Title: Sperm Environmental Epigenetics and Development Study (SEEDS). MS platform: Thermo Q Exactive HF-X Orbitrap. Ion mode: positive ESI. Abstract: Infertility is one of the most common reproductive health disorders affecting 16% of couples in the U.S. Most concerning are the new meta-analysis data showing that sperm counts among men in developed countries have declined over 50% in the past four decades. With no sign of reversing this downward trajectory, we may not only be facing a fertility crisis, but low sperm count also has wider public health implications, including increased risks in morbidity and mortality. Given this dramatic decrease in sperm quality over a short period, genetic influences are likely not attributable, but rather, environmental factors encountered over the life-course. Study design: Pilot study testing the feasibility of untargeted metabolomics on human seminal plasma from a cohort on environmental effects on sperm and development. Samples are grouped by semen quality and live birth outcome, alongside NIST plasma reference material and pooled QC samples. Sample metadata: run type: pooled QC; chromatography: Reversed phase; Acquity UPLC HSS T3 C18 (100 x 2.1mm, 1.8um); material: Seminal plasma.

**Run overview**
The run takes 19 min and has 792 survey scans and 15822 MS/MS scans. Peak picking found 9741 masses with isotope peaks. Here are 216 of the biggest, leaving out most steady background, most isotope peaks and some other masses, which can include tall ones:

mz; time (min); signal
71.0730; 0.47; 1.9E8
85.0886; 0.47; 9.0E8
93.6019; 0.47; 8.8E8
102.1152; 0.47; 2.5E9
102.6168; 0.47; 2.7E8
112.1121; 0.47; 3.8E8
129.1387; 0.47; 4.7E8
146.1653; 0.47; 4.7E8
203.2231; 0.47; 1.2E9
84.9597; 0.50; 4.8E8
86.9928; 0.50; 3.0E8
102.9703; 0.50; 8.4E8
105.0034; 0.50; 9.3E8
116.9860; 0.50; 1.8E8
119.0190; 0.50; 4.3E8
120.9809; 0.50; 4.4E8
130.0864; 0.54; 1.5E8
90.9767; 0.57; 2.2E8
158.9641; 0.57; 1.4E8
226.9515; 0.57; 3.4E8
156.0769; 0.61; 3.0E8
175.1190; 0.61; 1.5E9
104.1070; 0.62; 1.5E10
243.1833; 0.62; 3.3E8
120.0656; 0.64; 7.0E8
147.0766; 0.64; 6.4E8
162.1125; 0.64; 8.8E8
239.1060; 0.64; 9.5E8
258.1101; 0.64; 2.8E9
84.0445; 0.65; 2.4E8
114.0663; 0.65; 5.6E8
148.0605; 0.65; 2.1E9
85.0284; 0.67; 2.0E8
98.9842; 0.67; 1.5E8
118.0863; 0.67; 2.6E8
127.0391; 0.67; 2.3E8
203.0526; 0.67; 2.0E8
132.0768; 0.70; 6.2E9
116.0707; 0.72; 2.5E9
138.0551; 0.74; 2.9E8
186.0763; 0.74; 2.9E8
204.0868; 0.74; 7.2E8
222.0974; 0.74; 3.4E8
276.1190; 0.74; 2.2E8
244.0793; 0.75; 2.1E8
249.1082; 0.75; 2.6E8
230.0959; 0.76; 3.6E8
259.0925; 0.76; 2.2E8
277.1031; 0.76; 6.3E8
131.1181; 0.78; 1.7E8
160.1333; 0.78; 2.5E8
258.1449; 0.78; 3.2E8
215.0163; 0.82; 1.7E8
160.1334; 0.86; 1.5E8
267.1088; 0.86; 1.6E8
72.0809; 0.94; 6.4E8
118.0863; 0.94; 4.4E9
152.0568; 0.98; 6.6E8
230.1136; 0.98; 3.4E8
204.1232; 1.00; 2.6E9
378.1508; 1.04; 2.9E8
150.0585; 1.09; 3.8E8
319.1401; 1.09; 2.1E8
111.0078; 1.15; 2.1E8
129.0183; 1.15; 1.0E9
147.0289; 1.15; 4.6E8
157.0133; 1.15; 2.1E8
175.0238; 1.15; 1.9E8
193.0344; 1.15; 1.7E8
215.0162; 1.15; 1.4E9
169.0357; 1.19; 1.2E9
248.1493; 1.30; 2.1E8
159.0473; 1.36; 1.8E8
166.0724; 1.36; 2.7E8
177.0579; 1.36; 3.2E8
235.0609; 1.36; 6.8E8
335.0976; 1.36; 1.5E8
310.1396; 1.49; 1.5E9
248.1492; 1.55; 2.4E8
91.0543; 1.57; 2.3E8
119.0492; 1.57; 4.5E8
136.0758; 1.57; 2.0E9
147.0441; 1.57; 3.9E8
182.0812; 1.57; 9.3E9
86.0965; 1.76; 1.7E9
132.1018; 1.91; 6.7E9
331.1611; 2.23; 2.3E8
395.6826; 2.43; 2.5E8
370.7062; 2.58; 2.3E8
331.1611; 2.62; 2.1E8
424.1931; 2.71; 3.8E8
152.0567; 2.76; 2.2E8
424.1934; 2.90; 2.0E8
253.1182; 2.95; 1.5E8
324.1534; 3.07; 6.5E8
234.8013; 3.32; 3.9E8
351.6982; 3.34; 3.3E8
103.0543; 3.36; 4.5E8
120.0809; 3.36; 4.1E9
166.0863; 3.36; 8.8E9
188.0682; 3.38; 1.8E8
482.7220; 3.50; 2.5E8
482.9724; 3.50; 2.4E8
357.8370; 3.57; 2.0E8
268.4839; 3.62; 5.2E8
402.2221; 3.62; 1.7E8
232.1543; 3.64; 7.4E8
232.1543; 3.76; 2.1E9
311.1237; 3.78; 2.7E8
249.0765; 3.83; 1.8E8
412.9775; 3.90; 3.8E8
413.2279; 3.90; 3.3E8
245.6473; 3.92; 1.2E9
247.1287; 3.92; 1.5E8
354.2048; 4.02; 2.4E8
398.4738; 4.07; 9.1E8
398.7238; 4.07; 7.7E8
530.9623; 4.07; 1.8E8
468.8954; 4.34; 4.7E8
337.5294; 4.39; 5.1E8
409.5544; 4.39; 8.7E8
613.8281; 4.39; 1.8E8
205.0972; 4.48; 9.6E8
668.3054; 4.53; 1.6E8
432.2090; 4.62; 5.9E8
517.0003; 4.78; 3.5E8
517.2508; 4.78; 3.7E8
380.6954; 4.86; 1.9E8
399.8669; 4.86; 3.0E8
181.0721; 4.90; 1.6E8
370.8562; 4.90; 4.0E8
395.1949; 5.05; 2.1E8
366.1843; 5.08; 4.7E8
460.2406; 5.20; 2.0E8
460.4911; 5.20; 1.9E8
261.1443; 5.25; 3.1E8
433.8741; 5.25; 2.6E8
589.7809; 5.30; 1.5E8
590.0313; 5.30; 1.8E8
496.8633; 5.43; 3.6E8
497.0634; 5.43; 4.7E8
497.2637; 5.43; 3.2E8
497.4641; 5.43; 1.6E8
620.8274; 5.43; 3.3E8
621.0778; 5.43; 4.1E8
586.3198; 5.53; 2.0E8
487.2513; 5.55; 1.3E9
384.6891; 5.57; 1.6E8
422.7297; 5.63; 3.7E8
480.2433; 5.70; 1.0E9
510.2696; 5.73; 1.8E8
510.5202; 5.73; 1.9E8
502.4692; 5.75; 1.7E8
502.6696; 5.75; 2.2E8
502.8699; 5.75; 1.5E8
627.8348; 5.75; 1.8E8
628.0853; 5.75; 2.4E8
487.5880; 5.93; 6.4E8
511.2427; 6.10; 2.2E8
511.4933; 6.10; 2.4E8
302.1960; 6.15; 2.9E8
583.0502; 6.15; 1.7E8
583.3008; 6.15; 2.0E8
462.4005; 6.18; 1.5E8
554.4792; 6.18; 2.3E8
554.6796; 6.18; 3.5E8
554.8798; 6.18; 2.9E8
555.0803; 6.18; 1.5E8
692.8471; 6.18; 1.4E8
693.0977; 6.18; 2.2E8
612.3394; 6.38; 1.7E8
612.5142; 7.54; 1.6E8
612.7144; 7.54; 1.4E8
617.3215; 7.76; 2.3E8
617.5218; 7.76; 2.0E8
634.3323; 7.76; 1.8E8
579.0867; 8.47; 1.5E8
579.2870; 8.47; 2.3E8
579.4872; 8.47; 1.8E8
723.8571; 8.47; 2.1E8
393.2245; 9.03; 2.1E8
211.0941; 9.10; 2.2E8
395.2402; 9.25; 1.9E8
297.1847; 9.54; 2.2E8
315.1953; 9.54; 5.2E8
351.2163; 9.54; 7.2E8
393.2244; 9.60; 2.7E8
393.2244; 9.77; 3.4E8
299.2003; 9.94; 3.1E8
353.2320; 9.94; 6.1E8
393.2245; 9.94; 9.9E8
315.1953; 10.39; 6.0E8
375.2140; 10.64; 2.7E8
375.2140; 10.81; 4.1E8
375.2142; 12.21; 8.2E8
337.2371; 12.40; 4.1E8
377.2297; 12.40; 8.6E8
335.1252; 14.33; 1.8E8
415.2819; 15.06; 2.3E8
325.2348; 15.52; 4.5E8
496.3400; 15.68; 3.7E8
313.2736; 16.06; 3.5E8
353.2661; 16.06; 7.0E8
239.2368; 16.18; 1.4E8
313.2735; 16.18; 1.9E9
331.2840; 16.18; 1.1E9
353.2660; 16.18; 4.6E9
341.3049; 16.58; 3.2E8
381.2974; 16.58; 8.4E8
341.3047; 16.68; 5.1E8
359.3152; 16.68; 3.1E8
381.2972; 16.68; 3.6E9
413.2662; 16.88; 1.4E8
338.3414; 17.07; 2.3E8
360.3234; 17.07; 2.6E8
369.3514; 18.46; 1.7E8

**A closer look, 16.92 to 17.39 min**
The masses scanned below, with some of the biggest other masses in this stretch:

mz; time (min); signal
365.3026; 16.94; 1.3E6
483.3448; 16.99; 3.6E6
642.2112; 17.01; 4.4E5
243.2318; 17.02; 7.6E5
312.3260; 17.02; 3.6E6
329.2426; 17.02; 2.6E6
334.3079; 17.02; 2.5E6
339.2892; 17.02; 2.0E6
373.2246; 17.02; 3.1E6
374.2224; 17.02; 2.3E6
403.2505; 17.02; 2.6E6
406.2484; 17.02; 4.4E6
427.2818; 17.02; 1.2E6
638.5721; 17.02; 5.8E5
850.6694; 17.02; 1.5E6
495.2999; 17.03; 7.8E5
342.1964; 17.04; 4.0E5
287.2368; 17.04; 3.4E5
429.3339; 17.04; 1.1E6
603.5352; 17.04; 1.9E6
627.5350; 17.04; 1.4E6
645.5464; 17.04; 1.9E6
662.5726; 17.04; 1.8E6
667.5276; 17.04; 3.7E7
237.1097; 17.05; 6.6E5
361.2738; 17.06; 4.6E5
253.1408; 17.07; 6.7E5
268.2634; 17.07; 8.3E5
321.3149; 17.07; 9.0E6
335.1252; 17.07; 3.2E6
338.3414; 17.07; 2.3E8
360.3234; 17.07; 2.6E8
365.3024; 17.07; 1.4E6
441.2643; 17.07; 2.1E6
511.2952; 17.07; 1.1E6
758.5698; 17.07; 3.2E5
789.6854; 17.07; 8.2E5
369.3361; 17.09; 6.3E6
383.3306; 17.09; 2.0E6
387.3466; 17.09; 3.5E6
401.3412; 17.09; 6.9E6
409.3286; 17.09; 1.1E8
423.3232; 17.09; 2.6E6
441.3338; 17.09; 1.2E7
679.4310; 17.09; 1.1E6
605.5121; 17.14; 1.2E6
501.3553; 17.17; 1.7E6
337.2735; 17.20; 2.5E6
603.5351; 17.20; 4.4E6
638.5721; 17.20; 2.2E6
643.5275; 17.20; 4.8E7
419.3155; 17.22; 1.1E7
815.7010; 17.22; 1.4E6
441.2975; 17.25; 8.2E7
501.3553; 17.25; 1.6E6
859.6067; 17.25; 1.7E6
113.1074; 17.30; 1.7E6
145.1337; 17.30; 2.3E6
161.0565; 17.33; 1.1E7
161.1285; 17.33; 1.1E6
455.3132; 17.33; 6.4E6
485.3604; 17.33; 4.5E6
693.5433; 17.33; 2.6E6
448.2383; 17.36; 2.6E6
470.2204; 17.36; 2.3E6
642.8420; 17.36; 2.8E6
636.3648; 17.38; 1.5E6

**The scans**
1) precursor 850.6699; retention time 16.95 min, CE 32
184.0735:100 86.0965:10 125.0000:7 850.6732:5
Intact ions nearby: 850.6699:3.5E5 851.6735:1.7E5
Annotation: ether phosphatidylcholine; PC O-42:5; C50H92NO7P; [M+H]+.

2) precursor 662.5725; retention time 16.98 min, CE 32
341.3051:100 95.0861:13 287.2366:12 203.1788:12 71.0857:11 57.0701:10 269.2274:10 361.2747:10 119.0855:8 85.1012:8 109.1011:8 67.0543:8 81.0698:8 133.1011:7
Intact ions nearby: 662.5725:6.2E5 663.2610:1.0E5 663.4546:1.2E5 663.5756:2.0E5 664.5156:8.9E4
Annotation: Tentative: DG 18:0_20:4 (C41H72O5, [M+NH4]+). Double-bond positions are not determined. Belongs to diacylglycerol.

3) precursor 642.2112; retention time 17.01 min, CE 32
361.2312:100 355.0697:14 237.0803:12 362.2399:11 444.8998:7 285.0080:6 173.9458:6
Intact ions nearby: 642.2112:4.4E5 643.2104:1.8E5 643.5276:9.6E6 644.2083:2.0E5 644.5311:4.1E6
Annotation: Reads as siloxane background ion. This scan alone may not settle the call.

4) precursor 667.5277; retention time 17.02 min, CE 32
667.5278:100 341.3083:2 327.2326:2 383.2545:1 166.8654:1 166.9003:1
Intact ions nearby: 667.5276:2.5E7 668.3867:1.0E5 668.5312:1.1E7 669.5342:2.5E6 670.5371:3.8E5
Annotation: Comes out with scan 2, and together they fit one molecule, C41H72O5, as [M+NH4]+ there and [M+Na]+ here. That would make the ion C41H72NaO5+.

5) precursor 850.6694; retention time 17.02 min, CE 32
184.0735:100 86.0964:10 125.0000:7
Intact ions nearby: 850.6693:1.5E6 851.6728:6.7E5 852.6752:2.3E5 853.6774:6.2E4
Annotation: [M+H]+ of PC O-42:5, C50H92NO7P (rule-based lipid annotation).

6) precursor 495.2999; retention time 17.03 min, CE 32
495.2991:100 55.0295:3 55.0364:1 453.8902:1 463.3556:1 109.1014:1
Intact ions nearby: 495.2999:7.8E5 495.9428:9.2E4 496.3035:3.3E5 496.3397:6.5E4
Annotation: The ion is C29H45NaO3P+. Another ion of the same compound would help confirm this.

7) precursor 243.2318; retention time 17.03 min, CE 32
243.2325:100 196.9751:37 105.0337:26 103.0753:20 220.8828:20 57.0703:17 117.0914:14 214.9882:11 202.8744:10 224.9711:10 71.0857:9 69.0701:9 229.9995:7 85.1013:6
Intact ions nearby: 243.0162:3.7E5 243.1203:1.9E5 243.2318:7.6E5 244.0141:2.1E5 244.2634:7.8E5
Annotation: C15H31O2+; most likely C15H30O2 as [M+H]+. No structure assigned. The spectrum may be mixed.

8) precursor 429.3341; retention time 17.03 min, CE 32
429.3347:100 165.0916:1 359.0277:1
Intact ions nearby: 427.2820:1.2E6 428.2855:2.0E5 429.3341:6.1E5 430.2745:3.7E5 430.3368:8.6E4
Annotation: Reads as siloxane background ion.

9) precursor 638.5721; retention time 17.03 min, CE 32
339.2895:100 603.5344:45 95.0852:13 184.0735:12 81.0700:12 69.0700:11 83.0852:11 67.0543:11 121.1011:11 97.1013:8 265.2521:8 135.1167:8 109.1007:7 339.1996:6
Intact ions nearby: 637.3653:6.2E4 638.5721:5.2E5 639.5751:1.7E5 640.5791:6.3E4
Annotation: [M+NH4]+ of DG 18:1_18:1, C39H72O5 (rule-based lipid annotation). Chain lengths come from the fragments; sn-positions and double-bond positions are open.

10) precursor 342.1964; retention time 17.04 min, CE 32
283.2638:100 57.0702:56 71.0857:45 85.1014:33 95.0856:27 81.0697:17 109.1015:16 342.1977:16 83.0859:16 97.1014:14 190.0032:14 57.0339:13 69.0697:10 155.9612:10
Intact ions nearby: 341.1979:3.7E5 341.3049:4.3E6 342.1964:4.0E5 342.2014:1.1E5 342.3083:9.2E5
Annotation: By mass alone: 95.0856 C7H11+, 85.1014 C6H13+, 81.0697 C6H9+, 71.0857 C5H11+, 57.0702 C4H9+. The spectrum may be mixed.

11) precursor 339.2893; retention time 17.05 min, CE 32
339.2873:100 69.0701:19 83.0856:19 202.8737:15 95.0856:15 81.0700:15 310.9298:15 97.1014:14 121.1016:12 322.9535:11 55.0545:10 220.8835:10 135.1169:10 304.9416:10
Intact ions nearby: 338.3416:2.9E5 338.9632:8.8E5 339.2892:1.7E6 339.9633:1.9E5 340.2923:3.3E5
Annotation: By mass alone: 97.1014 C7H13+, 95.0856 C7H11+, 83.0856 C6H11+, 81.0700 C6H9+, 69.0701 C5H9+.

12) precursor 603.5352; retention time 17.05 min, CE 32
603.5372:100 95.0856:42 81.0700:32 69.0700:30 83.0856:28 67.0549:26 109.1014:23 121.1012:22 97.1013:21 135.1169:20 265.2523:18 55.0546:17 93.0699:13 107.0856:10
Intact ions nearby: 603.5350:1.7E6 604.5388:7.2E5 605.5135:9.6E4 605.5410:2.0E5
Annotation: Elutes with scan 9, and the two masses fit one molecule, C39H72O5, as [M+NH4]+ there and [M+H-H2O]+ here. So this ion is probably C39H71O4+.

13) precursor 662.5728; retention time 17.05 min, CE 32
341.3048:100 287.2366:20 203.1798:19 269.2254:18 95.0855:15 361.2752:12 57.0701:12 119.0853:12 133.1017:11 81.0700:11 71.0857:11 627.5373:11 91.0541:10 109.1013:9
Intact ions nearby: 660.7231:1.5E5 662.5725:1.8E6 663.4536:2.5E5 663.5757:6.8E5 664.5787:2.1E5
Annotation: Lipid: DG 18:0_20:4 (C41H72O5, [M+NH4]+).

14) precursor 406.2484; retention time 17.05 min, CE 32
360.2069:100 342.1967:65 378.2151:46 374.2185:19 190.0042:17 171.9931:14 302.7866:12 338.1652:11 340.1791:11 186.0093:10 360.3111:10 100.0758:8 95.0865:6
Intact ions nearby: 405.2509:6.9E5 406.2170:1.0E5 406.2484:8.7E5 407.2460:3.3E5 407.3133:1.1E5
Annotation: Precursor loses C2H6O to 360.2069. By mass alone: 100.0758 C5H10NO+.

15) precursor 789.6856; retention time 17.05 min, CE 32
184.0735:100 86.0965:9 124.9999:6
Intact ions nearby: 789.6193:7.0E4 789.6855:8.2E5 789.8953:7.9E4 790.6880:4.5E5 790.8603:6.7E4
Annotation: sphingomyelin; SM 40:0;O2; C45H93N2O6P; [M+H]+.

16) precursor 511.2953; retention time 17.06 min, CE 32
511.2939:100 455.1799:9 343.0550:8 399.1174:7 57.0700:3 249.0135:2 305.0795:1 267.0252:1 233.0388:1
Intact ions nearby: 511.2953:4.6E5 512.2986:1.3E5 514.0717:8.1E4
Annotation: The ion is C29H45NaO4P+. Another ion of the same compound would help confirm this.

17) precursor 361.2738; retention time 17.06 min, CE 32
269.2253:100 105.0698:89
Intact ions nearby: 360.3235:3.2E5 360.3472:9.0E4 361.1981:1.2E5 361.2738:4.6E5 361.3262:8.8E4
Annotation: The ion is C23H37O3+. This scan alone may not settle the call.

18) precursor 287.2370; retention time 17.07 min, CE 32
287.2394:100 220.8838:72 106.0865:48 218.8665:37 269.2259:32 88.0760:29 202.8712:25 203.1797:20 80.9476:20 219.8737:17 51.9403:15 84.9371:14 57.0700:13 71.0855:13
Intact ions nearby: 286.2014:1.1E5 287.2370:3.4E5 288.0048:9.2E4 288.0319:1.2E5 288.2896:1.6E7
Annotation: Elutes with scan 13, which has this ion among its fragments, so it may be a piece broken off in the ion source. Without that clue: Precursor loses H2O to 269.2259. By mass alone: 71.0855 C5H11+, 57.0700 C4H9+.

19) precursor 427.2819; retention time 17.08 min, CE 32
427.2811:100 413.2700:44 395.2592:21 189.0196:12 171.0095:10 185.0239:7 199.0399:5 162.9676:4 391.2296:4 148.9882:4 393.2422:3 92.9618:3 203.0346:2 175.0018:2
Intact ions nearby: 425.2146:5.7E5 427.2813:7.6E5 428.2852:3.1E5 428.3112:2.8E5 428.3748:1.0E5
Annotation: The ion is C25H40NaO4+. This scan alone may not settle the call.

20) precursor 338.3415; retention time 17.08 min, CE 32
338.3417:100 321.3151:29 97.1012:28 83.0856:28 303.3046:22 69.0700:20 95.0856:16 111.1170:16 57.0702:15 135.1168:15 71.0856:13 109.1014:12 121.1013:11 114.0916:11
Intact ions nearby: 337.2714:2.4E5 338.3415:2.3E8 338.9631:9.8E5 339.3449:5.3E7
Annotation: The ion is C22H44NO+. Likely class: Fatty Acyls. May be an in-source fragment.

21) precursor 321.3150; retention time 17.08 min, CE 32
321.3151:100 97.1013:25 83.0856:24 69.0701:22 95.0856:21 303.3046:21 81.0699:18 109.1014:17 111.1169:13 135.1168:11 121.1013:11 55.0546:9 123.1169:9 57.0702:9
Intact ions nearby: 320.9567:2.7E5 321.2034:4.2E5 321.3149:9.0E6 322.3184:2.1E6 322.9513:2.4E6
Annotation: Elutes with scan 20, and the two masses fit one molecule, C22H43NO, as [M+H]+ there and [M+H-NH3]+ here. The ion is then C22H41O+.

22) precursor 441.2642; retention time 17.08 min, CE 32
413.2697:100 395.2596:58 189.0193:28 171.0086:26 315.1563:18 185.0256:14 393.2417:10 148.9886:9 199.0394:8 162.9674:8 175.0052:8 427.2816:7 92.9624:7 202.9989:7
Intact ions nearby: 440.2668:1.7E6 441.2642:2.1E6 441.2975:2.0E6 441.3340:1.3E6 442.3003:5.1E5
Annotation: Precursor loses CO to 413.2697, CH2O2 to 395.2596. The spectrum may be mixed.

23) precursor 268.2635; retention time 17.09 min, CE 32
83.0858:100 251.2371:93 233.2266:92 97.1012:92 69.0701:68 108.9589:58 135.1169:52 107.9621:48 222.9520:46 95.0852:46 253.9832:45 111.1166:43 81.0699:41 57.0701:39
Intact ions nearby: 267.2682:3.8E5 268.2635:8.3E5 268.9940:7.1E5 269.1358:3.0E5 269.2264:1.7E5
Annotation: Precursor loses NH3 to 251.2371, H2O + NH3 to 233.2266. By mass alone: 111.1166 C8H15+, 97.1012 C7H13+, 95.0852 C7H11+, 83.0858 C6H11+, 69.0701 C5H9+. Ranked ion formulas (unconfirmed): C17H34NO+, score 0.65. The spectrum may be mixed.

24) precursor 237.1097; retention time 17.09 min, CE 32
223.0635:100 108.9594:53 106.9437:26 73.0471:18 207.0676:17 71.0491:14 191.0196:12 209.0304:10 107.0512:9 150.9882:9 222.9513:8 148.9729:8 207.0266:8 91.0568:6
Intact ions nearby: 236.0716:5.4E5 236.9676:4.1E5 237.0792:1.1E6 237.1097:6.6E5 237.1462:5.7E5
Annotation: Reads as siloxane background ion. The spectrum may be mixed.

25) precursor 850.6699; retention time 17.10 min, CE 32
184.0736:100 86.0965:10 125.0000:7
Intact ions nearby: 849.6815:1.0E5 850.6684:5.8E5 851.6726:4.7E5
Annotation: Lipid: PC O-42:5 (C50H92NO7P, [M+H]+).

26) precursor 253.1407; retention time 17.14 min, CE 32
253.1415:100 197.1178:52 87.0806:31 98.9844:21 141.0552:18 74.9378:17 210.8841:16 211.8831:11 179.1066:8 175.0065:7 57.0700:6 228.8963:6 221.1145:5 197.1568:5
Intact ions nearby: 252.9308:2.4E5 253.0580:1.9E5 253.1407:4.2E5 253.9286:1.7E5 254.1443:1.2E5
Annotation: Ion formula probably C12H22NaO4+. The spectrum may be mixed.
Candidates for C12H22O4 [M+Na]+, with the chance of each: Dodecanedioic acid, O=C(O)CCCCCCCCCCC(=O)O (0.39) | something else (0.61)

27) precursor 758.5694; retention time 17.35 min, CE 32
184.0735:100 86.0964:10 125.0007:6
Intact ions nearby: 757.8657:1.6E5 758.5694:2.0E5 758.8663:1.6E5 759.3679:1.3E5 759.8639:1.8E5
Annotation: Lipid PC 34:2 (C42H80NO8P, [M+H]+); chains and positions are not fixed.

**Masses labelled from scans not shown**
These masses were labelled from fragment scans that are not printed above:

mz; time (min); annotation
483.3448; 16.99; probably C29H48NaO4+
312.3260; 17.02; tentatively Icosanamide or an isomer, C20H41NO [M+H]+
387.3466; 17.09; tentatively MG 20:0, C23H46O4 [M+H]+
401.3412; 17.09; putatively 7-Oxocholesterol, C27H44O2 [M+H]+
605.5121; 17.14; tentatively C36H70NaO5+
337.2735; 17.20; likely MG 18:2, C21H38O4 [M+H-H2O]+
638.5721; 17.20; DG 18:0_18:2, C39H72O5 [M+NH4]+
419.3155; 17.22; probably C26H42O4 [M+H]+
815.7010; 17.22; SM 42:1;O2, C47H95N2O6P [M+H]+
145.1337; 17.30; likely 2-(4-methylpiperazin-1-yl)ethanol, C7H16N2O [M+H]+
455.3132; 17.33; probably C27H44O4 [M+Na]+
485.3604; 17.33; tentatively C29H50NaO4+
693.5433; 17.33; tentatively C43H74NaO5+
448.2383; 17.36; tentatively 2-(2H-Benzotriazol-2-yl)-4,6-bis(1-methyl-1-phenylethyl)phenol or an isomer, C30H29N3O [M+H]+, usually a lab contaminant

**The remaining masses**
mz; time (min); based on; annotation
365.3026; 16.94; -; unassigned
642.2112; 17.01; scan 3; probably a siloxane background ion
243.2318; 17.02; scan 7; probably C15H30O2 [M+H]+ (the spectrum may be mixed)
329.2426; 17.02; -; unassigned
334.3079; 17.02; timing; probably [M+Na]+ of the molecule that gives 312.3260 (tentatively Icosanamide or an isomer)
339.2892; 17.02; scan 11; unassigned
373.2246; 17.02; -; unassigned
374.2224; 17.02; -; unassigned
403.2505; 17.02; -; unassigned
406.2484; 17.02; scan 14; unassigned
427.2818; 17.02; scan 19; probably C25H40NaO4+
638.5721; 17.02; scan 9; DG 18:1_18:1, C39H72O5 [M+NH4]+
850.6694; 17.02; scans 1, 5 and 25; PC O-42:5, C50H92NO7P [M+H]+
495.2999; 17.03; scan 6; probably C29H45NaO3P+
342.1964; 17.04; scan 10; unassigned
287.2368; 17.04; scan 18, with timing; probably an in-source fragment of the molecule that gives 662.5726 (DG 18:0_20:4)
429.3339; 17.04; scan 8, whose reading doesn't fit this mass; unassigned
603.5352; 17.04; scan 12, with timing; probably [M+H-H2O]+ of the molecule that gives 638.5721 (DG 18:1_18:1)
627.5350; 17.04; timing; probably [M+H-H2O]+ of the molecule that gives 662.5726 (DG 18:0_20:4)
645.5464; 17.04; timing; probably [M+H]+ of the molecule that gives 662.5726 (DG 18:0_20:4)
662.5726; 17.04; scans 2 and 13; DG 18:0_20:4, C41H72O5 [M+NH4]+
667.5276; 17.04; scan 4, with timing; probably [M+Na]+ of the molecule that gives 662.5726 (DG 18:0_20:4)
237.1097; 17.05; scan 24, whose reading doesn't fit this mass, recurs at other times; unassigned (perhaps background, or a peak's tail)
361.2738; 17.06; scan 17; probably C23H37O3+
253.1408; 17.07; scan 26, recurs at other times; tentatively C12H22NaO4+ (the spectrum may be mixed) (perhaps background, or a peak's tail)
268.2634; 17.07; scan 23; unassigned
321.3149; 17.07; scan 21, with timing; probably [M+H-NH3]+ of the molecule that gives 338.3414 (C22H43NO)
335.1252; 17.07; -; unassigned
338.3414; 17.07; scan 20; C22H44NO+, which with 360.3234 and 321.3149 fits [M+H]+ of C22H43NO
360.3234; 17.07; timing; probably [M+Na]+ of the molecule that gives 338.3414 (C22H43NO)
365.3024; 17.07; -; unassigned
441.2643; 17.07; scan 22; unassigned
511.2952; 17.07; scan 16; probably C29H45NaO4P+
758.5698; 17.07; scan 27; PC 34:2, C42H80NO8P [M+H]+
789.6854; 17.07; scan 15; SM 40:0;O2, C45H93N2O6P [M+H]+
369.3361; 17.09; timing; probably [M+H-H2O]+ of the molecule that gives 387.3466 (tentatively MG 20:0)
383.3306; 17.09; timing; probably [M+H-H2O]+ of the molecule that gives 401.3412 (putatively 7-Oxocholesterol)
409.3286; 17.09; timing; probably [M+Na]+ of the molecule that gives 387.3466 (tentatively MG 20:0)
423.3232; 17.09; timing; probably [M+Na]+ of the molecule that gives 401.3412 (putatively 7-Oxocholesterol)
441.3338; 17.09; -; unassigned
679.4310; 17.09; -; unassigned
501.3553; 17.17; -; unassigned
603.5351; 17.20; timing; probably [M+H-H2O]+ of the molecule that gives 638.5721 (DG 18:0_18:2)
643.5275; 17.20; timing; probably [M+Na]+ of the molecule that gives 638.5721 (DG 18:0_18:2)
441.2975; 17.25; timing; probably [M+Na]+ of the molecule that gives 419.3155 (C26H42O4)
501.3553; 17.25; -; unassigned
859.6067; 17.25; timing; probably [2M+Na]+ of the molecule that gives 419.3155 (C26H42O4)
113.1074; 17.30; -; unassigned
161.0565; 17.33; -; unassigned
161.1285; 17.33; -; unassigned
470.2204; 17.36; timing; probably [M+Na]+ of the molecule that gives 448.2383 (C30H29N3O), usually a lab contaminant
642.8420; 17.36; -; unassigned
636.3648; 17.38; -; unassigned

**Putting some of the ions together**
- At 17.02 min, 2 masses probably come from one molecule, DG 18:1_18:1 (C39H72O5): 638.5721 [M+NH4]+ and 603.5352 [M+H-H2O]+.
- At 17.02 min, 2 masses probably come from one molecule, tentatively Icosanamide or an isomer (C20H41NO): 312.3260 [M+H]+ and 334.3079 [M+Na]+.
- At 17.04 min, 5 masses probably come from one molecule, DG 18:0_20:4 (C41H72O5): 662.5726 [M+NH4]+, 645.5464 [M+H]+, 667.5276 [M+Na]+, 627.5350 [M+H-H2O]+ and 287.2368 fragment.
- At 17.07 min, 3 masses probably come from one molecule, C22H43NO: 338.3414 [M+H]+, 360.3234 [M+Na]+ and 321.3149 [M+H-NH3]+.
- At 17.09 min, 3 masses probably come from one molecule, putatively 7-Oxocholesterol (C27H44O2): 401.3412 [M+H]+, 423.3232 [M+Na]+ and 383.3306 [M+H-H2O]+.
- At 17.09 min, 3 masses probably come from one molecule, tentatively MG 20:0 (C23H46O4): 387.3466 [M+H]+, 409.3286 [M+Na]+ and 369.3361 [M+H-H2O]+.
- At 17.20 min, 3 masses probably come from one molecule, DG 18:0_18:2 (C39H72O5): 638.5721 [M+NH4]+, 643.5275 [M+Na]+ and 603.5351 [M+H-H2O]+.
- At 17.22 min, 3 masses probably come from one molecule, C26H42O4: 419.3155 [M+H]+, 441.2975 [M+Na]+ and 859.6067 [2M+Na]+.
- At 17.36 min, 2 masses probably come from one molecule, tentatively 2-(2H-Benzotriazol-2-yl)-4,6-bis(1-methyl-1-phenylethyl)phenol or an isomer (C30H29N3O), usually a lab contaminant: 448.2383 [M+H]+ and 470.2204 [M+Na]+.